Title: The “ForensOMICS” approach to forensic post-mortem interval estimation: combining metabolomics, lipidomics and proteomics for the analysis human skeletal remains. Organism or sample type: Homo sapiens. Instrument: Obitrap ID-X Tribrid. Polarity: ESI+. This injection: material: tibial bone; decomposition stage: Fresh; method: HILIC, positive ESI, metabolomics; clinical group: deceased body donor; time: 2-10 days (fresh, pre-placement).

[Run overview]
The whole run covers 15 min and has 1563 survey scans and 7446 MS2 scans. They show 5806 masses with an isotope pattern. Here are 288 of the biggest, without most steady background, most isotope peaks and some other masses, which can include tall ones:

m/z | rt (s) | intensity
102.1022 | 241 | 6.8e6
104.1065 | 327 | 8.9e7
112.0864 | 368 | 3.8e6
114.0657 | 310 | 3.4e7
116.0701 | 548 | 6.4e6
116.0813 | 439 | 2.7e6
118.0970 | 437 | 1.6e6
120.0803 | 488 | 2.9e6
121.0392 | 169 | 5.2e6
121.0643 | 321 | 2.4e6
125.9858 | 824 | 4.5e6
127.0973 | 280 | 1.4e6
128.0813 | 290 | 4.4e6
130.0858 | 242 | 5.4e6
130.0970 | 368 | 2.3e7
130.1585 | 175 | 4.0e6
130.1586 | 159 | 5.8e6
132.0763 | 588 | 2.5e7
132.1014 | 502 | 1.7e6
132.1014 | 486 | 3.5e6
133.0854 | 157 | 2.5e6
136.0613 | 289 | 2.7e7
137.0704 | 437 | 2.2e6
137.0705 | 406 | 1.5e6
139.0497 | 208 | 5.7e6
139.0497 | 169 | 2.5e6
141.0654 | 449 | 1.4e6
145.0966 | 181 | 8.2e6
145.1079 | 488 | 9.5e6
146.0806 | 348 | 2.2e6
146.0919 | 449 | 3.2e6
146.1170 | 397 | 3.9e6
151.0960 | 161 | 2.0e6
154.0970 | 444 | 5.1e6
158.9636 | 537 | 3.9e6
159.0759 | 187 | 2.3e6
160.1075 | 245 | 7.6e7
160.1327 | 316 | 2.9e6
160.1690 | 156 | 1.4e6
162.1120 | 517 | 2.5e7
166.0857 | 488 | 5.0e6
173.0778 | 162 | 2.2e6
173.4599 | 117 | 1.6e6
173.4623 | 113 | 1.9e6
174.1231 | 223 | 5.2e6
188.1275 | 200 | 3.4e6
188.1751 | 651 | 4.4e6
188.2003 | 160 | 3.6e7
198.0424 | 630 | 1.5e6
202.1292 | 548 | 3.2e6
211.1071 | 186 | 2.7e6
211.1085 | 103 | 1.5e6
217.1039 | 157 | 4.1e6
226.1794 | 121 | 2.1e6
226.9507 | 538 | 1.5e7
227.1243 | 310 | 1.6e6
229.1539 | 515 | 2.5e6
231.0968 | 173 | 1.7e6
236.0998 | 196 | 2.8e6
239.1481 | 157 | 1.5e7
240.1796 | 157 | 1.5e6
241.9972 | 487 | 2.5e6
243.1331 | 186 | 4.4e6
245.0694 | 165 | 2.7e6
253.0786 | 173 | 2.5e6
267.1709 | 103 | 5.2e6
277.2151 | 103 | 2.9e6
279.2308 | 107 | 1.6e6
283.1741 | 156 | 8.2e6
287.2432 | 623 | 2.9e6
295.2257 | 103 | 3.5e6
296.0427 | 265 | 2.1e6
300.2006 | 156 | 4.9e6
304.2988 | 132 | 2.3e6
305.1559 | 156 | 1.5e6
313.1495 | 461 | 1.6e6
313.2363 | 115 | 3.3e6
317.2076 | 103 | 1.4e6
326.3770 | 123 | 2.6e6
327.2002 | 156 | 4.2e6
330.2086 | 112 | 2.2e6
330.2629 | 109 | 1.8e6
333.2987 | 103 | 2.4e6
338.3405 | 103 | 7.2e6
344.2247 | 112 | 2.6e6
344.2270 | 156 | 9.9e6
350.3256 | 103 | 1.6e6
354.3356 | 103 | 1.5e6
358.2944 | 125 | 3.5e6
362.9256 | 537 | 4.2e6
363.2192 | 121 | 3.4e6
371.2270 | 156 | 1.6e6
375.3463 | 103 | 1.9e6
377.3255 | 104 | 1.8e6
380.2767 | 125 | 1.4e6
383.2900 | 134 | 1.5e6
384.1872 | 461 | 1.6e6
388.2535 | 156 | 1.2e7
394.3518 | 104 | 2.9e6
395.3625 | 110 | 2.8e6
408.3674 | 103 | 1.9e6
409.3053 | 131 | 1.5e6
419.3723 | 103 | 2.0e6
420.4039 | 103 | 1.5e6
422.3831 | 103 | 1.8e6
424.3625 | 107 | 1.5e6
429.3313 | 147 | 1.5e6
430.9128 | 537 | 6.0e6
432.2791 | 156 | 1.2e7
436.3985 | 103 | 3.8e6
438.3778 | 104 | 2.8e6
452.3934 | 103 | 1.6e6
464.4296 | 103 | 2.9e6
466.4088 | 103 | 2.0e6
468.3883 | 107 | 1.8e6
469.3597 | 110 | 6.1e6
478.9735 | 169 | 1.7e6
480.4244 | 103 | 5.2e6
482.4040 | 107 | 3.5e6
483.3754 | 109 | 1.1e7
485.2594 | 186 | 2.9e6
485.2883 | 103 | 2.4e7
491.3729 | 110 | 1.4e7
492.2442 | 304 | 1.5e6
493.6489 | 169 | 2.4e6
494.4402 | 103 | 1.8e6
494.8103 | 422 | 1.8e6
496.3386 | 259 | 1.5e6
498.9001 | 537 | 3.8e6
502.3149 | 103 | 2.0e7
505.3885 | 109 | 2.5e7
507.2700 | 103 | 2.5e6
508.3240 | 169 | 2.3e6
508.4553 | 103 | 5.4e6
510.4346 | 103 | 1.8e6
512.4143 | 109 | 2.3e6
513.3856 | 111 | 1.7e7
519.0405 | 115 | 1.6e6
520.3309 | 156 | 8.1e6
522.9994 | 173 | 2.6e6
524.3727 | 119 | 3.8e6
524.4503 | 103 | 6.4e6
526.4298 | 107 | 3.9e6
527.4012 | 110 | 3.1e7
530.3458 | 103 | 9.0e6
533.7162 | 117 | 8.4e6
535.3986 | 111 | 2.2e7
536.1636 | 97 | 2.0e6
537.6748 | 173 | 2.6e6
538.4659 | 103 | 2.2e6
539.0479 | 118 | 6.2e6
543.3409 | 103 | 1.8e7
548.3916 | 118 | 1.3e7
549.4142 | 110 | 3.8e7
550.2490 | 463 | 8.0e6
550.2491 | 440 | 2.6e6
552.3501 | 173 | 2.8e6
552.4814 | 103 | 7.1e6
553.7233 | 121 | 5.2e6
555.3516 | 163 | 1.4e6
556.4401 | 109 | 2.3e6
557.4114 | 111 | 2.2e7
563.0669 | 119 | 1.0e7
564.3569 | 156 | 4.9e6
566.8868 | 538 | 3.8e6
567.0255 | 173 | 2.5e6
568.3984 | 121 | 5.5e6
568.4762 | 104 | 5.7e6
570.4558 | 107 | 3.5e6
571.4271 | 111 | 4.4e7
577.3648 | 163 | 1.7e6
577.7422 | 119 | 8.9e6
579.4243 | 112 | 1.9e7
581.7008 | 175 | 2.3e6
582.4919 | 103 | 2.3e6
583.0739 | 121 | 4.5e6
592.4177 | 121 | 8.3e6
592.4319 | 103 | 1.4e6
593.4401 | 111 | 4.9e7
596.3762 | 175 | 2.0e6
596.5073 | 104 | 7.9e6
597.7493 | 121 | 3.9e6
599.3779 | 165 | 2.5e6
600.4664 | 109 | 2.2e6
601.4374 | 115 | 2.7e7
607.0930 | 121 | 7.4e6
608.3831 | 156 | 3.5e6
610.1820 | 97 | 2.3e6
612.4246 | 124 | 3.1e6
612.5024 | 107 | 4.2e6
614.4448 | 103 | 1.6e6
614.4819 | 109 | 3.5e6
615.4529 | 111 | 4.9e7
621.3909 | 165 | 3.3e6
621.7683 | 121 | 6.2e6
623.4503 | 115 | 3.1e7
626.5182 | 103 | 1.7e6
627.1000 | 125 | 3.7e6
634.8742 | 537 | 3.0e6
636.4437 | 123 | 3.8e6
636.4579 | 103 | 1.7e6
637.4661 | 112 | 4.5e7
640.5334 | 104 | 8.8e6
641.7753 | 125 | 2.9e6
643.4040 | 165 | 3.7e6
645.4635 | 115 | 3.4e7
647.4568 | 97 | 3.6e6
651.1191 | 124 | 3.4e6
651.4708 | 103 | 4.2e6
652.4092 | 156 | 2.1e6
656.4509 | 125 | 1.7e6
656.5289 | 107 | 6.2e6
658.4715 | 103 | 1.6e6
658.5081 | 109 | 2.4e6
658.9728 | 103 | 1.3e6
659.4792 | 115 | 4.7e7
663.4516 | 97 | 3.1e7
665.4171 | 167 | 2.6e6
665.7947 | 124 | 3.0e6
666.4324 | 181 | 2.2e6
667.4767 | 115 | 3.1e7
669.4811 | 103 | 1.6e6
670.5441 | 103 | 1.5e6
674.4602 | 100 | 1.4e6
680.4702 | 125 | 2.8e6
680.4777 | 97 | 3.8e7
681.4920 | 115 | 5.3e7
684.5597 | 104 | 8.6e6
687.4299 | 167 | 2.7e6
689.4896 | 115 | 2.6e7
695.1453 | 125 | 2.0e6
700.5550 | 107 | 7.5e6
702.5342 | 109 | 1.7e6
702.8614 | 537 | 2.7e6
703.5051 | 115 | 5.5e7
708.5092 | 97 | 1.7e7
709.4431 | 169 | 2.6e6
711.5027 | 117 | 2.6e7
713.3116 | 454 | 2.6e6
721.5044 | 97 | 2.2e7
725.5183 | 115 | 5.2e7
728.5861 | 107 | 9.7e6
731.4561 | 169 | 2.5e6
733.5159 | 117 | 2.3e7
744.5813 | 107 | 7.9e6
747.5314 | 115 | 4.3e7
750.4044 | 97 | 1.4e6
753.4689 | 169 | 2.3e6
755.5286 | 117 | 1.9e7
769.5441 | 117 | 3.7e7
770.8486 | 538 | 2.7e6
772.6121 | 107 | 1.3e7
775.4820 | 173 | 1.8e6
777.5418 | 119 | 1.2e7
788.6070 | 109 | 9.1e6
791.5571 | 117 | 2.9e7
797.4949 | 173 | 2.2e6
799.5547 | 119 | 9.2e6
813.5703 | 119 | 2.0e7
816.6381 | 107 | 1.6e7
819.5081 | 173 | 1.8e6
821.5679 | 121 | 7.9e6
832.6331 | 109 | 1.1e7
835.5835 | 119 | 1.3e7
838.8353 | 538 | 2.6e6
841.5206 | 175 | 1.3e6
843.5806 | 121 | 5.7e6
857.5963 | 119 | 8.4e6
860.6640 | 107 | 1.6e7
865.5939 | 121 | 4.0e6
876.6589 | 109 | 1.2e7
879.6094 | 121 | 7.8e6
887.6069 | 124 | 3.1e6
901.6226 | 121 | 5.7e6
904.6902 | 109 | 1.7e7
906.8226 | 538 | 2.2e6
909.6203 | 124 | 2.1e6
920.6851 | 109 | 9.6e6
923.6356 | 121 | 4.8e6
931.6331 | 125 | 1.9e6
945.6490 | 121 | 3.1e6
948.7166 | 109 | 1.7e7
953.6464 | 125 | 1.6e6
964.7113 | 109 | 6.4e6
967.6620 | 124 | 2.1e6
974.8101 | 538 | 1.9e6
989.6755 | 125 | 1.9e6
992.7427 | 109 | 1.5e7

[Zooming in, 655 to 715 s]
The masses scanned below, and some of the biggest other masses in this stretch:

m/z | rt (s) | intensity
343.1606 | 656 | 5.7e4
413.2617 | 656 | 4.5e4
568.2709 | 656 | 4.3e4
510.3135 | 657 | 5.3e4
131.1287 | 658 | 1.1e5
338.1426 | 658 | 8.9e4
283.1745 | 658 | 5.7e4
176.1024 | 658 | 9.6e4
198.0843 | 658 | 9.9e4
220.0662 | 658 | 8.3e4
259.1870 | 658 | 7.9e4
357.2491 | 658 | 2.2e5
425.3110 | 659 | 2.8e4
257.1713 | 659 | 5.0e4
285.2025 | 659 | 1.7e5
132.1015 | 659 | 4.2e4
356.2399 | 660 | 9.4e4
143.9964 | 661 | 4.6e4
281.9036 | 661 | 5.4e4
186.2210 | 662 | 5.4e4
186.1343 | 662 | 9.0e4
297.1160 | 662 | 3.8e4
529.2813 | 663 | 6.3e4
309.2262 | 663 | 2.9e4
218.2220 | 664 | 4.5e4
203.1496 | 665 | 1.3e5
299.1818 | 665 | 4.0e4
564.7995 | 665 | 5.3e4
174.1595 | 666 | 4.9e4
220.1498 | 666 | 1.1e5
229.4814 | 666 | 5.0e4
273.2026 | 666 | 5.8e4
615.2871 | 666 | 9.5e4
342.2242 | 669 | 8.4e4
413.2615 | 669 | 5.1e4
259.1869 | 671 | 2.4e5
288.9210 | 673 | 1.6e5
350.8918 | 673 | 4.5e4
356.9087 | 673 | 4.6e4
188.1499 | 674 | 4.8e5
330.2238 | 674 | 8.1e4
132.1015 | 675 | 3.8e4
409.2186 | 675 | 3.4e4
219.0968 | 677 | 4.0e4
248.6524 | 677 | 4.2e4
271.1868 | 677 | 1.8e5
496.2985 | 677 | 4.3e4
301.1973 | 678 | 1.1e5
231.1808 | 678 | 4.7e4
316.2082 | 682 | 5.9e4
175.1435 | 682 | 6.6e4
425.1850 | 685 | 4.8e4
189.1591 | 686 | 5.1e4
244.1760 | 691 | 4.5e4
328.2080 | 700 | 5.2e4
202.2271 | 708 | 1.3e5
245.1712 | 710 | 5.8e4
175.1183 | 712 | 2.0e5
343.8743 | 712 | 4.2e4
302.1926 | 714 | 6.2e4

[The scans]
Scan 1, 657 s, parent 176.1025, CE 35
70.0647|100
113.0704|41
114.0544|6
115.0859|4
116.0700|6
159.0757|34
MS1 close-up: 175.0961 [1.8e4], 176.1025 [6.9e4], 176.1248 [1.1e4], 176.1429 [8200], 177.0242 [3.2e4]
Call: Putatively Citrulline (C6H13N3O3, [M+H]+): N=C(O)NCCCC(N)C(=O)O. Belongs to Organic acids and derivatives > Carboxylic acids and derivatives.

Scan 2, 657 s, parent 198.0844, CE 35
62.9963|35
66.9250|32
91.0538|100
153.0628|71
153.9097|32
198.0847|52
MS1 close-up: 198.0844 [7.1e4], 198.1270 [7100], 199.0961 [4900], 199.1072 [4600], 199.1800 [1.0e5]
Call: Appears at about the same time as scan 1, and together they fit one molecule, C6H13N3O3, as [M+H]+ there and [M+Na]+ here. So this ion is probably C6H13N3NaO3+.

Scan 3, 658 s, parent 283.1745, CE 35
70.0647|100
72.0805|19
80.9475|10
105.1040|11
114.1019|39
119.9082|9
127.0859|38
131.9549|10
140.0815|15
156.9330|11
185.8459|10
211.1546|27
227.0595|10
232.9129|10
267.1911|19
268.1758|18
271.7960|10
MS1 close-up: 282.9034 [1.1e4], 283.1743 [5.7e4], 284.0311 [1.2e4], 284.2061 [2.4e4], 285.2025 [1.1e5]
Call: Not annotated.

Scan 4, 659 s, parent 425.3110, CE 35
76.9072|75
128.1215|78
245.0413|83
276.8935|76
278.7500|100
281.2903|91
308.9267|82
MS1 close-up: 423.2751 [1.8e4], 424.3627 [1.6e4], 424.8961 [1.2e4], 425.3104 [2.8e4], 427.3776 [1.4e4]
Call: Best ion formula, uncertain: C21H45O8+. A better scan would help confirm this. Much of the strong signal is not assigned to this ion.

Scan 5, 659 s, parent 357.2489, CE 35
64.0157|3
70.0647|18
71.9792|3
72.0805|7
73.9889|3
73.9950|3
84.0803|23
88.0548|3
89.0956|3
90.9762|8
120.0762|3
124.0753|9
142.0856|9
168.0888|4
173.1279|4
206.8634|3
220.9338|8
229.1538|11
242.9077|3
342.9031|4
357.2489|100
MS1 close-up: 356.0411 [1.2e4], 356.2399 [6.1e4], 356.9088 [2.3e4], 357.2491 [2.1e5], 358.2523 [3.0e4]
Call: Best ion formula, uncertain: C17H33N4O4+. The call may need more than this one scan. (p = 0.63)

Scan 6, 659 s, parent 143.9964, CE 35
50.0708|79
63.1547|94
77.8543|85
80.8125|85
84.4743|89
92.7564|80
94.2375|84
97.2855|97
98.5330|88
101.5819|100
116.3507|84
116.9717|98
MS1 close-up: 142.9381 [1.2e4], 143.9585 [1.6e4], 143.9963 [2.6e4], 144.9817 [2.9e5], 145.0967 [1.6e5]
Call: Likely inorganic or metal-containing ion. A better scan would help confirm this. (p = 0.78) The spectrum may be mixed.

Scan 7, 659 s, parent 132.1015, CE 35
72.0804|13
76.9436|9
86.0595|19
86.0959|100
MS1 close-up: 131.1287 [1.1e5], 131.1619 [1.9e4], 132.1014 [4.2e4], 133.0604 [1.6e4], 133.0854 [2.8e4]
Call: Mass differences fit CH2O2 to 86.0959, C2H6O to 86.0595, C2H4O2 to 72.0804. Likely formula C6H13NO2 ([M+H]+, ion C6H14NO2+). (p = 0.85). Likely class: Carboxylic acids and derivatives.
Possible structures for C6H13NO2 [M+H]+ (probability):
Leucine, CC(C)CC(N)C(=O)O 0.11
Isoleucine, CCC(C)C(N)C(=O)O 0.03
something else 0.86

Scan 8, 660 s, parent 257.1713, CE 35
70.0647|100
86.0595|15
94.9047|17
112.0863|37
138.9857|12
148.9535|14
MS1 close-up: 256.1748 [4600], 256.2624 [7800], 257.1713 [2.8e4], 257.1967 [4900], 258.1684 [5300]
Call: Not annotated.

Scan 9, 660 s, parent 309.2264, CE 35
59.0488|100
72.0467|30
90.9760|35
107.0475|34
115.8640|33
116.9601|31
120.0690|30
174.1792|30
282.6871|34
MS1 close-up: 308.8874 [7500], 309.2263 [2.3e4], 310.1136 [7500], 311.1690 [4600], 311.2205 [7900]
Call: Best ion formula, uncertain: C15H33O6+. A better scan would help confirm this. Much of the strong signal is not assigned to this ion.

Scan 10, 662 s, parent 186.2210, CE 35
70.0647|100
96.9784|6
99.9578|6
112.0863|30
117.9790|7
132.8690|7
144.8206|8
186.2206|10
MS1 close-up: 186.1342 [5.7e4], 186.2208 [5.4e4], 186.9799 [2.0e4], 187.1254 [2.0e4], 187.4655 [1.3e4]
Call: Best ion formula, uncertain: C12H28N+. The spectrum may be mixed.

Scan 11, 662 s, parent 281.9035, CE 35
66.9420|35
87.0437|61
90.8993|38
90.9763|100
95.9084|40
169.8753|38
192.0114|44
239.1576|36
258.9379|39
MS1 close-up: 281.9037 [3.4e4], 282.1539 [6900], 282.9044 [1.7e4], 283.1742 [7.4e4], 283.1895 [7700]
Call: Likely inorganic or metal-containing ion. (p = 0.65)

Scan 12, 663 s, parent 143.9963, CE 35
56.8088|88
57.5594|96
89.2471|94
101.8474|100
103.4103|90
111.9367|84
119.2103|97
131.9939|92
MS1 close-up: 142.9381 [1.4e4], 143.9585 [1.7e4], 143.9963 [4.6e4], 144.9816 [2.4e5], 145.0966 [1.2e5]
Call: Likely inorganic or metal-containing ion. A better scan would help confirm this. (p = 0.78)

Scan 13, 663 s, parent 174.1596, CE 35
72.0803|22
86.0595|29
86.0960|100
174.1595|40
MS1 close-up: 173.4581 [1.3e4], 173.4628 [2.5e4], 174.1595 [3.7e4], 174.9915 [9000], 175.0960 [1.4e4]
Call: Likely formula C8H19N3O ([M+H]+, ion C8H20N3O+). (p = 0.72)

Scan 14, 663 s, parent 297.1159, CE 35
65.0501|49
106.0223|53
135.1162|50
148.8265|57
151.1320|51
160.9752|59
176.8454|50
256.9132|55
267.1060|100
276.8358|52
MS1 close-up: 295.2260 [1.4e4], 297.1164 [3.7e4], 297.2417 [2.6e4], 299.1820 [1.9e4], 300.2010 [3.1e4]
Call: Mass differences fit CH2O to 267.1060. Best ion formula, uncertain: C10H18N4NaO5+. This ion alone may not settle the call. Much of the strong signal is not assigned to this ion.

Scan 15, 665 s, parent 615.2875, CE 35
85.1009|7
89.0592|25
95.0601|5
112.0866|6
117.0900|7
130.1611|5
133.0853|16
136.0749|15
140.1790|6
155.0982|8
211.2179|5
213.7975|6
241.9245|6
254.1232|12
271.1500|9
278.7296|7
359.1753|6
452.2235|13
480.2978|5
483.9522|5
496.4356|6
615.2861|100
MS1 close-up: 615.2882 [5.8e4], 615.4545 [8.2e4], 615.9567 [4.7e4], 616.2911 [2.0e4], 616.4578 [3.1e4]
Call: No annotation. The spectrum may be mixed.

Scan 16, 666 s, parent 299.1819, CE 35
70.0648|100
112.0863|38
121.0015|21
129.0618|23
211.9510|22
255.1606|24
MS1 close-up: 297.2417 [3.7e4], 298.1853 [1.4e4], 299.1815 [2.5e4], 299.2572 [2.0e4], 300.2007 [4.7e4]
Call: Unknown.

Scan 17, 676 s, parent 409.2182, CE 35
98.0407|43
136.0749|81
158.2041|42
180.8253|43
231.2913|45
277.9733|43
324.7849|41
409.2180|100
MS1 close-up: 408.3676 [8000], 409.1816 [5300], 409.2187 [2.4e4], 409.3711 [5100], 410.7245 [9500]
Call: Ion formula C18H29N6O5+; adduct and structure open. A better scan would help confirm this. Much of the strong signal is not assigned to this ion.

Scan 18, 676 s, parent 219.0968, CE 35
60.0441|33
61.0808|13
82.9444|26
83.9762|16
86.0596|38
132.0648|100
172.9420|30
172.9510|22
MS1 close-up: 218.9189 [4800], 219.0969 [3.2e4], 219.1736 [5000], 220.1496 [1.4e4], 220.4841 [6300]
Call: Ion formula C8H15N2O5+; adduct and structure open. (p = 0.97). Likely class: Carboxylic acids and derivatives.
Possible structures for C8H14N2O5 [M+H]+ (probability):
Serinyl-Hydroxyproline, NC(CO)C(=O)N1CC(O)CC1C(=O)O 0.46
something else 0.54

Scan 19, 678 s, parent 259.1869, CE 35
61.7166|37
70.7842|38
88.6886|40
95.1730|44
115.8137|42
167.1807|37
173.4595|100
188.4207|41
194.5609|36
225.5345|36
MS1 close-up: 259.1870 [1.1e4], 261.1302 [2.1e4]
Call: Ion formula C10H23N6O2+; adduct and structure open. A better scan would help confirm this. Much of the strong signal is not assigned to this ion.

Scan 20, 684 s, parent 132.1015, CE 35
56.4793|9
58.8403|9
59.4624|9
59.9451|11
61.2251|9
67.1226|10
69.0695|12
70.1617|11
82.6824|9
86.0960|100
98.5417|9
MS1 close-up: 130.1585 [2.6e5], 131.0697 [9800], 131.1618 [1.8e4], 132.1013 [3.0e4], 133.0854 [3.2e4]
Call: Mass differences fit CH2O2 to 86.0960. Likely formula C6H13NO2 ([M+H]+, ion C6H14NO2+). (p = 0.85) Likely class: Carboxylic acids and derivatives.

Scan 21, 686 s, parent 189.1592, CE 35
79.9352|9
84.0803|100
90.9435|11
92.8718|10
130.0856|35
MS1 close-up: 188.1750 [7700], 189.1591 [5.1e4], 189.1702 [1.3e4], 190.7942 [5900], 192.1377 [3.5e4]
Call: Ion formula C9H21N2O2+; adduct and structure open. (p = 1.00) Likely class: Carboxylic acids and derivatives.

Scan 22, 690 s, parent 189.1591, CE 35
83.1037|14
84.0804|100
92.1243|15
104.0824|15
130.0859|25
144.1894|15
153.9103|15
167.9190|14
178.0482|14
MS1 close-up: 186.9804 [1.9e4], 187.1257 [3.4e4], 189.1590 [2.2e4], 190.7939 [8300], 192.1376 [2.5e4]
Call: Ion formula C9H21N2O2+; adduct and structure open. (p = 0.98) Likely class: Carboxylic acids and derivatives.

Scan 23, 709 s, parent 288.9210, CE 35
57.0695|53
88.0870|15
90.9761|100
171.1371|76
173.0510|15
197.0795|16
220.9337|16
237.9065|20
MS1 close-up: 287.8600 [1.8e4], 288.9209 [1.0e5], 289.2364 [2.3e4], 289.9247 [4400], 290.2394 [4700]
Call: No confident match or formula.

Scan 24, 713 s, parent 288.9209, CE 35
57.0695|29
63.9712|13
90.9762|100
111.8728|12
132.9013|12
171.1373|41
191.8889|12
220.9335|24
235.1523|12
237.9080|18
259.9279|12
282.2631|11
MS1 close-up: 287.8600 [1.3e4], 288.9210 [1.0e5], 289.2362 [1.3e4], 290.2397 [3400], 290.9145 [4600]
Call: Unassigned.

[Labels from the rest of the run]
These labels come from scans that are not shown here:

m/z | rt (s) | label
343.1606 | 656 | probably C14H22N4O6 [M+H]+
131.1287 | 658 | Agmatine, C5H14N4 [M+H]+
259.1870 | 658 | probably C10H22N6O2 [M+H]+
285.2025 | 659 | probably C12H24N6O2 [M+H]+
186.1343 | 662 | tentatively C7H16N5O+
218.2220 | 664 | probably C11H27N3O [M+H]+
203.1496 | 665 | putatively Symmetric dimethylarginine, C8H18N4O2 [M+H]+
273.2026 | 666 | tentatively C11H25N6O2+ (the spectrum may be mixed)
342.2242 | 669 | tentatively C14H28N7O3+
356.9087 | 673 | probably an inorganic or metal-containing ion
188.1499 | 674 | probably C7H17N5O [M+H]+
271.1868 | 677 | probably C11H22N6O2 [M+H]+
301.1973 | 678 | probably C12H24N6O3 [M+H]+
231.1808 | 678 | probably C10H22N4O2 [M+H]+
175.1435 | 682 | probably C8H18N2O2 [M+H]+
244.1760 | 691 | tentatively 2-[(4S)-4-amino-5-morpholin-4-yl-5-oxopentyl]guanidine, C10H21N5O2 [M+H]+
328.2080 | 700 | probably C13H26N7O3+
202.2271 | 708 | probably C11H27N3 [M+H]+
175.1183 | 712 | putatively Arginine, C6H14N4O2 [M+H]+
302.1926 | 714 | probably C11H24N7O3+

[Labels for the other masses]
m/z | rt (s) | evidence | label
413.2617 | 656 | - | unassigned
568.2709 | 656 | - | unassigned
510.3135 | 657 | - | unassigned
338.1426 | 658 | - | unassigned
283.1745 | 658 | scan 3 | unassigned
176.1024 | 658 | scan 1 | putatively Citrulline, C6H13N3O3 [M+H]+
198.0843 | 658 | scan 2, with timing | probably [M+Na]+ of the molecule that gives 176.1024 (putatively Citrulline)
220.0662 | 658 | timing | probably [M+2Na-H]+ of the molecule that gives 176.1024 (putatively Citrulline)
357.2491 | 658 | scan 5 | tentatively C17H33N4O4+
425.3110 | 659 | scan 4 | tentatively C21H45O8+ (the spectrum may be mixed)
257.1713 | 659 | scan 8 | unassigned
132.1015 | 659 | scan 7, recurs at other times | probably C6H13NO2 [M+H]+ (perhaps background, or a peak's tail)
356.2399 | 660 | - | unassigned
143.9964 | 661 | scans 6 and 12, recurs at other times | probably an inorganic or metal-containing ion (perhaps background, or a peak's tail)
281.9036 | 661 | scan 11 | probably an inorganic or metal-containing ion
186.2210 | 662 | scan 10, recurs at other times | tentatively C12H28N+ (the spectrum may be mixed) (perhaps background, or a peak's tail)
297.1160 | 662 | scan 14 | tentatively C10H18N4NaO5+ (the spectrum may be mixed)
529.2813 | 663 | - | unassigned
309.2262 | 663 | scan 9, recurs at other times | tentatively C15H33O6+ (the spectrum may be mixed) (perhaps background, or a peak's tail)
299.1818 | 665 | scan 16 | unassigned
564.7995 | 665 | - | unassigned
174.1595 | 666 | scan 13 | probably C8H19N3O [M+H]+
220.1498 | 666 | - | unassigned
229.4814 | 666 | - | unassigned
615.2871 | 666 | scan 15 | unassigned
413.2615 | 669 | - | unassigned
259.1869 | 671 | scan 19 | probably C10H23N6O2+ (the spectrum may be mixed)
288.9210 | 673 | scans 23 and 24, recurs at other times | unassigned (perhaps background, or a peak's tail)
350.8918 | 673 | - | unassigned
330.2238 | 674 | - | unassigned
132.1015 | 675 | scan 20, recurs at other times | probably C6H13NO2 [M+H]+ (perhaps background, or a peak's tail)
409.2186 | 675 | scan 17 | probably C18H29N6O5+ (the spectrum may be mixed)
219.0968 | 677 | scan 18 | C8H15N2O5+
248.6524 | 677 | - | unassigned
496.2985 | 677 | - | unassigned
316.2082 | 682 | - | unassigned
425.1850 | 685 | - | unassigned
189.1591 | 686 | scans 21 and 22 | C9H21N2O2+
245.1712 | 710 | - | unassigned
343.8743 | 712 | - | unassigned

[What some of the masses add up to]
- At 658 s, 3 masses probably come from one molecule, putatively Citrulline (C6H13N3O3): 176.1024 [M+H]+, 198.0843 [M+Na]+ and 220.0662 [M+2Na-H]+.